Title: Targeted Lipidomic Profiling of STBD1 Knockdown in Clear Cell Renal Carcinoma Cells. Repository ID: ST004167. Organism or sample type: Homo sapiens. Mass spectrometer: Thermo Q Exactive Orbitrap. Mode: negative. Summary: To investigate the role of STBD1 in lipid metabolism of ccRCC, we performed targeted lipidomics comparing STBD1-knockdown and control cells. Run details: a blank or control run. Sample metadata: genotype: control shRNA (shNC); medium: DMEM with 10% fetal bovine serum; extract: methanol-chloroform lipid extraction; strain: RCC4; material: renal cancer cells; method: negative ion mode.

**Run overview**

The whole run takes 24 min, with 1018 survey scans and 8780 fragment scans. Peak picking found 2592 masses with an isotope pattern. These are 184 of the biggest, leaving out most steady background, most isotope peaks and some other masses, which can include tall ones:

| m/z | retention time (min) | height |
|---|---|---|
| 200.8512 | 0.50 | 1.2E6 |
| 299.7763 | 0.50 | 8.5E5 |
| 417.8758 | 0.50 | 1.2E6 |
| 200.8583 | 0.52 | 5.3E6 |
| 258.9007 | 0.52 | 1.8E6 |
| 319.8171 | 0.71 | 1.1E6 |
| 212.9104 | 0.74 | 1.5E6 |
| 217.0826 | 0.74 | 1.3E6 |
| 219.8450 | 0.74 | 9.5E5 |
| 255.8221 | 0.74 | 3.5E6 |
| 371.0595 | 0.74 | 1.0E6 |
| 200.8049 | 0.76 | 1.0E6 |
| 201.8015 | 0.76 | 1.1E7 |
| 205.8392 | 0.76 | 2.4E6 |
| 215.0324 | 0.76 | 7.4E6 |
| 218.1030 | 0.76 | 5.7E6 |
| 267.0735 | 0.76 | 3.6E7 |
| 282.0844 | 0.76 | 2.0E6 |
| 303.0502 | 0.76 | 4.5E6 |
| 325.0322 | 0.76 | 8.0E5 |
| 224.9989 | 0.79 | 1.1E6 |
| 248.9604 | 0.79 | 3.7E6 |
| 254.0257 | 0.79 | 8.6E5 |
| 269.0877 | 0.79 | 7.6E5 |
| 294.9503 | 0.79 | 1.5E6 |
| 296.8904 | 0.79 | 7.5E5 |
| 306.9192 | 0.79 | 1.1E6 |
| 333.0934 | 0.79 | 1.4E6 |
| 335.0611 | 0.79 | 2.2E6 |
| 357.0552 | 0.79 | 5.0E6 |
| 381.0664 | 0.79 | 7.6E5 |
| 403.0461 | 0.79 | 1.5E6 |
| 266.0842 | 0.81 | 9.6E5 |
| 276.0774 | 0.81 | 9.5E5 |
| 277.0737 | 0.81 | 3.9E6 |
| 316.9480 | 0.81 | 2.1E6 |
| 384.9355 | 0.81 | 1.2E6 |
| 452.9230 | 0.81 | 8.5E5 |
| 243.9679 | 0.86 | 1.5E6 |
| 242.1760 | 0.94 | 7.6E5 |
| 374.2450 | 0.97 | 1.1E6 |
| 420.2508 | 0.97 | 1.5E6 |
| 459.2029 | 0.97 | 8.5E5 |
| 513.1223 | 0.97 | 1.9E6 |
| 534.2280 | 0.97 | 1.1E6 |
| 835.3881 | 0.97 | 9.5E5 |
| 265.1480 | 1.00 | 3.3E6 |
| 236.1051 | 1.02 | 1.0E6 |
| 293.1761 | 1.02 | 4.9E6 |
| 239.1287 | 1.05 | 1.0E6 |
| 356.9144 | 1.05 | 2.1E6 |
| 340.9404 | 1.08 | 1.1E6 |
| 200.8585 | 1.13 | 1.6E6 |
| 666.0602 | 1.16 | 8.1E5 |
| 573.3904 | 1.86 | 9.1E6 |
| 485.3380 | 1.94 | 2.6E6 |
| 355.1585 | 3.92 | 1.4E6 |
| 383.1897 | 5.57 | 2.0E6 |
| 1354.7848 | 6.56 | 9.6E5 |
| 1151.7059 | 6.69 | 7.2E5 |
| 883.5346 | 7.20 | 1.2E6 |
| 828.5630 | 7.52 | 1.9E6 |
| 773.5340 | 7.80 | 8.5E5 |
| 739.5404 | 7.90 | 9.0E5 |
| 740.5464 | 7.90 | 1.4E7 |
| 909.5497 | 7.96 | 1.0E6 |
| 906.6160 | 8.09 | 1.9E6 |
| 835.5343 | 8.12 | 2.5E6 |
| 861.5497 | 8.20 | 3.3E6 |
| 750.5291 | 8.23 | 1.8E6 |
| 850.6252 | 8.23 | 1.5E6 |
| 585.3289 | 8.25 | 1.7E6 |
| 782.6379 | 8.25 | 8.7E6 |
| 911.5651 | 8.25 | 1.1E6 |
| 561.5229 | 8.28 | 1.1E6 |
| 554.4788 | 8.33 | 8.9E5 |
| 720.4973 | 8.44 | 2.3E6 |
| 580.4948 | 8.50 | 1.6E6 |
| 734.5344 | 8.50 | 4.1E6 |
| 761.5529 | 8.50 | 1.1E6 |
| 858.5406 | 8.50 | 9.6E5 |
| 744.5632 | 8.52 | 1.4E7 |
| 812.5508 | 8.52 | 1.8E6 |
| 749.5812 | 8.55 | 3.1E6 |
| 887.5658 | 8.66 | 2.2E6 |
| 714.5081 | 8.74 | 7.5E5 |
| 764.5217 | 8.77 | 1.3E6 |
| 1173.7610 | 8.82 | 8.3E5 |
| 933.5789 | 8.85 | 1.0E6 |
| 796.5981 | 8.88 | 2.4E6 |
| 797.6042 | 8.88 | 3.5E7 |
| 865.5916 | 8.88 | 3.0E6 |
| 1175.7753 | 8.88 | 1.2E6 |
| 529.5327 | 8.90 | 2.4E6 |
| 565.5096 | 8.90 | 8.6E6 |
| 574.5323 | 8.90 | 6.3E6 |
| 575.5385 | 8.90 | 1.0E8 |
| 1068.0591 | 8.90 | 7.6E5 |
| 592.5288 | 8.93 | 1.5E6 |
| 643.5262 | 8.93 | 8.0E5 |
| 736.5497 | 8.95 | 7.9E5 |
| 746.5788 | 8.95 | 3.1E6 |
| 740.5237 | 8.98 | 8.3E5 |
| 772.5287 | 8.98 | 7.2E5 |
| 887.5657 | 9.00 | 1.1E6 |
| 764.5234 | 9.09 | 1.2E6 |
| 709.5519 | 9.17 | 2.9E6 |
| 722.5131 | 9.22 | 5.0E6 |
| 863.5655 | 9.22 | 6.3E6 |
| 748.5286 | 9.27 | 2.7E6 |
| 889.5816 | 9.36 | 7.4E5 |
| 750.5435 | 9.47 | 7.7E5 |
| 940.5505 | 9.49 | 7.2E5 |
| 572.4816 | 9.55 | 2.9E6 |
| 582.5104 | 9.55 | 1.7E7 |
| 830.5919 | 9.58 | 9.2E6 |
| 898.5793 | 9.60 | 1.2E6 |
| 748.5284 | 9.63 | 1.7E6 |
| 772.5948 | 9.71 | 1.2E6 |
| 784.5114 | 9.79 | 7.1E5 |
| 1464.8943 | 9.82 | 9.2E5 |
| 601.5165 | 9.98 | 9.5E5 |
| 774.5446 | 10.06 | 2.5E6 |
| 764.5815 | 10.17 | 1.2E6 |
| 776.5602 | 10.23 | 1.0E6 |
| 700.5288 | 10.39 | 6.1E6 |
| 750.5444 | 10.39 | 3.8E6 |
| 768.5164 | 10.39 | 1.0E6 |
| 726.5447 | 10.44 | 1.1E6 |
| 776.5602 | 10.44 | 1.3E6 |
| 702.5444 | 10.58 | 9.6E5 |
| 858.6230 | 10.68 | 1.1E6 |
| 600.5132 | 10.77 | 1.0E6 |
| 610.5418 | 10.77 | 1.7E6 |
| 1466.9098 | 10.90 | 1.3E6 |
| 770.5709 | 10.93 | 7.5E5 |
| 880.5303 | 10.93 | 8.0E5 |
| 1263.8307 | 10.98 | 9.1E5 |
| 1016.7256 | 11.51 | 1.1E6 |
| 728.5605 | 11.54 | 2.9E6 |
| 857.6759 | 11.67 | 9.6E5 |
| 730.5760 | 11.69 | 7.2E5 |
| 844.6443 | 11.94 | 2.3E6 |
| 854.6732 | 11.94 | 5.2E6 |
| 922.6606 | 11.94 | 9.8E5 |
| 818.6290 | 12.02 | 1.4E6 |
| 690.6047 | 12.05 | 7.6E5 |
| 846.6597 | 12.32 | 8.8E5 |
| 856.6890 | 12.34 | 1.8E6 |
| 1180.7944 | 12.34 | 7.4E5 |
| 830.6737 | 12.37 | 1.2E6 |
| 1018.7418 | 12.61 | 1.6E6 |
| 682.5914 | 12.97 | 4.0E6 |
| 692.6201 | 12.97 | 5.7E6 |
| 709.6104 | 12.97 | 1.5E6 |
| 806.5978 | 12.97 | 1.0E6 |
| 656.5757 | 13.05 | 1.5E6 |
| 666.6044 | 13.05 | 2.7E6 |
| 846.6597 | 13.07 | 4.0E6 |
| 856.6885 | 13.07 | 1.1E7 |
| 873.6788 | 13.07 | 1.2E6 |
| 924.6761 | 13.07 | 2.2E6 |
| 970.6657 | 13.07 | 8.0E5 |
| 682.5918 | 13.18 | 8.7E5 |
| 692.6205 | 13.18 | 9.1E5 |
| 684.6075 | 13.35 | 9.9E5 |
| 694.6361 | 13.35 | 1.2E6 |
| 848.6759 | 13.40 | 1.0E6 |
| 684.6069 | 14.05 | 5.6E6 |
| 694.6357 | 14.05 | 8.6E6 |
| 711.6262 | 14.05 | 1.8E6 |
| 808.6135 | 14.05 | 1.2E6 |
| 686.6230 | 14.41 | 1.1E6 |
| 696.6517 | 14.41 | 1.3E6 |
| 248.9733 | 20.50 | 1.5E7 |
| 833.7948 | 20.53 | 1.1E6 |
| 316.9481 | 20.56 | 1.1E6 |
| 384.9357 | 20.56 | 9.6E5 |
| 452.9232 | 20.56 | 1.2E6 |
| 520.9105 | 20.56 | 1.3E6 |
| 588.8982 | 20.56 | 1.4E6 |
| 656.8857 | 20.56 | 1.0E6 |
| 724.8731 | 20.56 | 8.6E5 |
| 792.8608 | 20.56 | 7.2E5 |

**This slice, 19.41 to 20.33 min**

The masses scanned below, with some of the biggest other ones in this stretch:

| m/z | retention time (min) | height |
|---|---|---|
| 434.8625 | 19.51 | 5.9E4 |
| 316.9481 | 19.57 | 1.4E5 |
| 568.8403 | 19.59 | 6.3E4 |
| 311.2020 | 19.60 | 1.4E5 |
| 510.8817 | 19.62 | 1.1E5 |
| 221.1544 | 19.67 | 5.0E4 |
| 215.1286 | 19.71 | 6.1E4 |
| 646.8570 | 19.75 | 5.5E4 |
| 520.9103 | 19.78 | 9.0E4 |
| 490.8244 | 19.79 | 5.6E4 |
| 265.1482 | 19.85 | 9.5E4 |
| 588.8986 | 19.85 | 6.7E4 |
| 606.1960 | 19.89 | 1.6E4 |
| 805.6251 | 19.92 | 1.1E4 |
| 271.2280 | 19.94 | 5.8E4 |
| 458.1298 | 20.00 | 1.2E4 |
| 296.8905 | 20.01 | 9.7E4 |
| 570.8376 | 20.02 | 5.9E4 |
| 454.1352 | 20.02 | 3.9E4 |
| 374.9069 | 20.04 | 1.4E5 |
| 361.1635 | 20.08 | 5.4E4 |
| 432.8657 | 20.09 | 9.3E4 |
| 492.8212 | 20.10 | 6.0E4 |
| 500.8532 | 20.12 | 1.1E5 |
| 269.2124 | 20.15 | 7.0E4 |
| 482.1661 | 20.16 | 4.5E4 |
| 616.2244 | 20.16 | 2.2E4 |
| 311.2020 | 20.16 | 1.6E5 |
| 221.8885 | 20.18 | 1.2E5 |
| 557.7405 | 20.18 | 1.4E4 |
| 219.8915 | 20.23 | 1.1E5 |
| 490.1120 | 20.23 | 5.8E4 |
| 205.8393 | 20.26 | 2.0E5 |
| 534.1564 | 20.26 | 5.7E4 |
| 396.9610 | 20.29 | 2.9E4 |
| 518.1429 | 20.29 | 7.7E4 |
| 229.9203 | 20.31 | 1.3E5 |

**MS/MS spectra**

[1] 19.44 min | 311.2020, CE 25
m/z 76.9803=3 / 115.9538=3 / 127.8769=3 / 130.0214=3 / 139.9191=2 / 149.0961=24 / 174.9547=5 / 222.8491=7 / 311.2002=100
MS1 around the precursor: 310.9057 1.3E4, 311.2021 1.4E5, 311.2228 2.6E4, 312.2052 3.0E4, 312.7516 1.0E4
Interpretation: Likely formula C21H28O2 ([M-H]-, ion C21H27O2-).

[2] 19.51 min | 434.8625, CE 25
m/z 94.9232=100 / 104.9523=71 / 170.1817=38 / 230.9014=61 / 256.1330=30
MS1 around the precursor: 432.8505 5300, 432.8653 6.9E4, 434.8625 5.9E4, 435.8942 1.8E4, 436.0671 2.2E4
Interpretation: Likely inorganic or metal-containing ion. Estimated probability 0.65.

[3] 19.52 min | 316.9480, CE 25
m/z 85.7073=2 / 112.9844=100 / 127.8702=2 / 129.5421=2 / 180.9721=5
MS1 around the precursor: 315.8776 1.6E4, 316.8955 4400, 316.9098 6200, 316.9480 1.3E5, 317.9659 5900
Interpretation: Likely salt cluster ion: C5HO6F6Na2-. A better scan would help confirm this. Estimated probability 0.93.

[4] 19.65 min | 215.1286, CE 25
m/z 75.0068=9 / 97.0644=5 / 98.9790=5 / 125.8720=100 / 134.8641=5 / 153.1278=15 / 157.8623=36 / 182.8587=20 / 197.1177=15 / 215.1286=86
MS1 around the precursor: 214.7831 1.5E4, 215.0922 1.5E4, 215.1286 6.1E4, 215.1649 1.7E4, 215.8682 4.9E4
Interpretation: Likely formula C11H20O4 ([M-H]-, ion C11H19O4-).

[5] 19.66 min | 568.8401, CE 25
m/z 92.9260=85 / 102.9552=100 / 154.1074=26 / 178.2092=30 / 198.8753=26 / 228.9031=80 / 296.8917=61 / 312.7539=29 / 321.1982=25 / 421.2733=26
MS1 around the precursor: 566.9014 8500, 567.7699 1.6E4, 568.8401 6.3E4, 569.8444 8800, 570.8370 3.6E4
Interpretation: Likely inorganic or metal-containing ion. Estimated probability 0.80.

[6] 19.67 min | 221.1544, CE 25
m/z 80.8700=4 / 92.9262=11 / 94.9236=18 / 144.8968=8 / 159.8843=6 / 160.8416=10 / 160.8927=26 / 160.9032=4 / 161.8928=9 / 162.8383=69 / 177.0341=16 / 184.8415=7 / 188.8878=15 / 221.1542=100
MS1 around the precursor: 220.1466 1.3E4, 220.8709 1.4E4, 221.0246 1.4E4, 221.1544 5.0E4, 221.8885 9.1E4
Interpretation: Tentative composition C14H21O2-. Possibly formed in the source. Some main peaks are unassigned, so the spectrum may be mixed.

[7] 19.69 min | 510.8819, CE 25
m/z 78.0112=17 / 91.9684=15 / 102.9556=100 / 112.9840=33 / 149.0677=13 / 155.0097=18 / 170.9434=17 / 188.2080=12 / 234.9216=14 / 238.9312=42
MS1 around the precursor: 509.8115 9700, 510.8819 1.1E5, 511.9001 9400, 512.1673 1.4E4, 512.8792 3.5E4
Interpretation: Likely inorganic or metal-containing ion. Estimated probability 0.80.

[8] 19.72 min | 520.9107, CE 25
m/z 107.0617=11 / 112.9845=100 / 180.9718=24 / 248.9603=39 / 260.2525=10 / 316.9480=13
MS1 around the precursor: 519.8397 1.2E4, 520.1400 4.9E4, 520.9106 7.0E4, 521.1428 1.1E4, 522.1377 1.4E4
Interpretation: Likely inorganic or metal-containing ion. Estimated probability 0.80.

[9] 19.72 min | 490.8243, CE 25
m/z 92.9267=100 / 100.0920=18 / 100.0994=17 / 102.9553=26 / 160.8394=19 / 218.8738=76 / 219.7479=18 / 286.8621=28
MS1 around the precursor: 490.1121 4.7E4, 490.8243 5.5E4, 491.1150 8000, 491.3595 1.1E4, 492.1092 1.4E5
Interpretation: Likely inorganic or metal-containing ion. Estimated probability 0.80.

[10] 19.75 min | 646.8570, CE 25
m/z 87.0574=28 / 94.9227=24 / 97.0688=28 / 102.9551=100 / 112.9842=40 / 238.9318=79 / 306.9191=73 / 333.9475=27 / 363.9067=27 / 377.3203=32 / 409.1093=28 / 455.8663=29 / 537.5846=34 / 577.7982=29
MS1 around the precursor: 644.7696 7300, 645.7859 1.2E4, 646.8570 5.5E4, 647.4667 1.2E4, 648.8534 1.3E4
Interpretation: Likely inorganic or metal-containing ion. Estimated probability 0.65.

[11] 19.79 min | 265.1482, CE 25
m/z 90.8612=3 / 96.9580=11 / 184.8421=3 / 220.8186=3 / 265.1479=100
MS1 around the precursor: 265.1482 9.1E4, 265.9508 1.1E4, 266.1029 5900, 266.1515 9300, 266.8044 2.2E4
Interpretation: Tentative composition C12H25O4S-.

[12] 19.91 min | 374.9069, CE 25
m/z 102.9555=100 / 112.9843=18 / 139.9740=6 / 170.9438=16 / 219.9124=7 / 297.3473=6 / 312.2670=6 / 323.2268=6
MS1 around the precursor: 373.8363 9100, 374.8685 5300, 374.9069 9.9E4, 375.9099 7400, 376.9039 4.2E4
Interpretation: Likely salt cluster ion: C5H5O10ClNa5-. Estimated probability 0.97.

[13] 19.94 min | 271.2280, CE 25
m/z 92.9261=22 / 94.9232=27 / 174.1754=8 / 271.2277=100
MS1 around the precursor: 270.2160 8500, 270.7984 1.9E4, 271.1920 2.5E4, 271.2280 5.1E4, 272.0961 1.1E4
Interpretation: Tentative composition C16H31O3-. The spectrum may be mixed.

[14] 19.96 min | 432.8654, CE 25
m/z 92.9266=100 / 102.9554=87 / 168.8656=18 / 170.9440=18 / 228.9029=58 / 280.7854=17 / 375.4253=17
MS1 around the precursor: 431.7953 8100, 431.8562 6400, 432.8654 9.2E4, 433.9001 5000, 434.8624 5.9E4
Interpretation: Likely inorganic or metal-containing ion. Estimated probability 0.80.

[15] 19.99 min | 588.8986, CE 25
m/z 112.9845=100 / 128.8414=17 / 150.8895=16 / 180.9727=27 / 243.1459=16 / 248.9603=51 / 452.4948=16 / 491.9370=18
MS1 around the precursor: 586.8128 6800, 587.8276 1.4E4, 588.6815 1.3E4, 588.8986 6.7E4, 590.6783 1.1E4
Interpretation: Likely inorganic or metal-containing ion. Estimated probability 0.80.

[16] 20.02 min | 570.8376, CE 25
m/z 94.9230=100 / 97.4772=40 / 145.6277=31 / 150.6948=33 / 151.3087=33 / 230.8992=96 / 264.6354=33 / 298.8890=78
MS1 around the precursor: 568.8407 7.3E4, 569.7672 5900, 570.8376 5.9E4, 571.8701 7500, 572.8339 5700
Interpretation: Likely inorganic or metal-containing ion. Estimated probability 0.80.

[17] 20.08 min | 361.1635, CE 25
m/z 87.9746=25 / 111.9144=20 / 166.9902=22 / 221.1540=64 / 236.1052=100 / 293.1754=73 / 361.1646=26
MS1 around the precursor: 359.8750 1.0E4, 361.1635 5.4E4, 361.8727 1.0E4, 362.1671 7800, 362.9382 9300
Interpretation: Likely formula C17H26O4 ([M-H+HCOONa]-, ion C18H26NaO6-). Another ion of the same compound would help confirm this. Estimated probability 0.86.
Annotated peaks:
221.1540 C14H21O2- (loss of C4H5NaO4)
236.1052 C13H16O4-•
293.1754 C17H25O4- (loss of CHNaO2)
361.1646 precursor

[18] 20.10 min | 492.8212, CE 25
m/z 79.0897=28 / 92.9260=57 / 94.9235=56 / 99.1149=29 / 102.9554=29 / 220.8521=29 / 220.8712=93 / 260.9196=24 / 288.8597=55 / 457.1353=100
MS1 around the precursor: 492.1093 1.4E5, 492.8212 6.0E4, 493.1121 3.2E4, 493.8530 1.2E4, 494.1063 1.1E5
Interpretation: Likely inorganic or metal-containing ion. Estimated probability 0.80.

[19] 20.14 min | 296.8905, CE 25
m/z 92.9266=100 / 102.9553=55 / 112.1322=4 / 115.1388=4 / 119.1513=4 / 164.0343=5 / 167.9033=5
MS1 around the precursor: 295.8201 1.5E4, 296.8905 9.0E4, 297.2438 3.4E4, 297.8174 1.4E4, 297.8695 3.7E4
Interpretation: Likely inorganic or metal-containing ion. Estimated probability 0.65.

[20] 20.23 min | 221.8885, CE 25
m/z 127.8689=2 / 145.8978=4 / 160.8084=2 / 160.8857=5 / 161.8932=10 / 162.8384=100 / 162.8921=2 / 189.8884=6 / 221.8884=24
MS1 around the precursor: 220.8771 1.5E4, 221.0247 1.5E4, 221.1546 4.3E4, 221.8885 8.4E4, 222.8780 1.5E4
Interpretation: Likely inorganic or metal-containing ion. Estimated probability 0.80.

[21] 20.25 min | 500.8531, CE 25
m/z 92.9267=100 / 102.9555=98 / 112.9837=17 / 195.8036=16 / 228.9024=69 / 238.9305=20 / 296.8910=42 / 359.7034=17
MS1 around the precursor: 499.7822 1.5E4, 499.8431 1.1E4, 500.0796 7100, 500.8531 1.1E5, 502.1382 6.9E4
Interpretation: Likely inorganic or metal-containing ion. Estimated probability 0.80.

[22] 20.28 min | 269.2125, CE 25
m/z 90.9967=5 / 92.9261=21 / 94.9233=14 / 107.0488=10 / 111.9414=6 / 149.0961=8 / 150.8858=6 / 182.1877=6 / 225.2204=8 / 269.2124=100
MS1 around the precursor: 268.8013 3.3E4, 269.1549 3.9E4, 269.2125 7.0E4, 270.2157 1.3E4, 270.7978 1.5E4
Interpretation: Tentative composition C16H29O3-. This spectrum alone may not be enough to confirm it. The spectrum may be mixed.

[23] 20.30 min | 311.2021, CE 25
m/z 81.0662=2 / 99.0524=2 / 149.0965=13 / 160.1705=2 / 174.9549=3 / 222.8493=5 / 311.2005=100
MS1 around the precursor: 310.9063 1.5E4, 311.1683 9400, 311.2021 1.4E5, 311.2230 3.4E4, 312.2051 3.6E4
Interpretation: Likely formula C21H28O2 ([M-H]-, ion C21H27O2-).

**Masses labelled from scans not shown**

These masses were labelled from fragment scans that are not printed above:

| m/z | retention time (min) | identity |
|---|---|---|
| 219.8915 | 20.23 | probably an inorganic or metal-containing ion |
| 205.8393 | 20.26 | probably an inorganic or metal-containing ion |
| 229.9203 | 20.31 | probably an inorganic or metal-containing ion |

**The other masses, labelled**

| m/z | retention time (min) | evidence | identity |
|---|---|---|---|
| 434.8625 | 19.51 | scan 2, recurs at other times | probably an inorganic or metal-containing ion (perhaps background, or a peak's tail) |
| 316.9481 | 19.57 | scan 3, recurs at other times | probably a salt cluster ion (perhaps background, or a peak's tail) |
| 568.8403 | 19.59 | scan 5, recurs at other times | probably an inorganic or metal-containing ion (perhaps background, or a peak's tail) |
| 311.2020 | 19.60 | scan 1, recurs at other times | probably C21H28O2 [M-H]- (perhaps background, or a peak's tail) |
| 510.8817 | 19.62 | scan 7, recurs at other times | probably an inorganic or metal-containing ion (perhaps background, or a peak's tail) |
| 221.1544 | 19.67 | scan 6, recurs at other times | tentatively C14H21O2- (the spectrum may be mixed) (perhaps background, or a peak's tail) |
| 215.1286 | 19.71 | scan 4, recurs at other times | probably C11H20O4 [M-H]- (perhaps background, or a peak's tail) |
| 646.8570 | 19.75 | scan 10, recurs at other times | probably an inorganic or metal-containing ion (perhaps background, or a peak's tail) |
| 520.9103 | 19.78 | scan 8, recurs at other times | probably an inorganic or metal-containing ion (perhaps background, or a peak's tail) |
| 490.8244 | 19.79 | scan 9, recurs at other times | probably an inorganic or metal-containing ion (perhaps background, or a peak's tail) |
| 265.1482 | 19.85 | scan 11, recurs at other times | tentatively C12H25O4S- (perhaps background, or a peak's tail) |
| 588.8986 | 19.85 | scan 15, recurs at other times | probably an inorganic or metal-containing ion (perhaps background, or a peak's tail) |
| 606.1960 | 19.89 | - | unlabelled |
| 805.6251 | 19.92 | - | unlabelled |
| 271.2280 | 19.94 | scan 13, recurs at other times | tentatively C16H31O3- (the spectrum may be mixed) (perhaps background, or a peak's tail) |
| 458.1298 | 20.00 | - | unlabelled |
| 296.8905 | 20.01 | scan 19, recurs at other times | probably an inorganic or metal-containing ion (perhaps background, or a peak's tail) |
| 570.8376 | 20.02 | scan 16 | probably an inorganic or metal-containing ion |
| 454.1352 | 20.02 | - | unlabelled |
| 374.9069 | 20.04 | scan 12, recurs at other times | probably a salt cluster ion (perhaps background, or a peak's tail) |
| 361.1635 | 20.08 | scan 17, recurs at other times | probably C17H26O4 [M-H+HCOONa]- (perhaps background, or a peak's tail) |
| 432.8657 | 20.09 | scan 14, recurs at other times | probably an inorganic or metal-containing ion (perhaps background, or a peak's tail) |
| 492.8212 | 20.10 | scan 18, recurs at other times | probably an inorganic or metal-containing ion (perhaps background, or a peak's tail) |
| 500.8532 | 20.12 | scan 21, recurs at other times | probably an inorganic or metal-containing ion (perhaps background, or a peak's tail) |
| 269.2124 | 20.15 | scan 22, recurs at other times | tentatively C16H29O3- (the spectrum may be mixed) (perhaps background, or a peak's tail) |
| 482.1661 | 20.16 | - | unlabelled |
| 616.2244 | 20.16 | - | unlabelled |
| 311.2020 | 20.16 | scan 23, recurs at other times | probably C21H28O2 [M-H]- (perhaps background, or a peak's tail) |
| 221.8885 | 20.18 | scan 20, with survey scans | probably an isotope peak of 219.8915 |
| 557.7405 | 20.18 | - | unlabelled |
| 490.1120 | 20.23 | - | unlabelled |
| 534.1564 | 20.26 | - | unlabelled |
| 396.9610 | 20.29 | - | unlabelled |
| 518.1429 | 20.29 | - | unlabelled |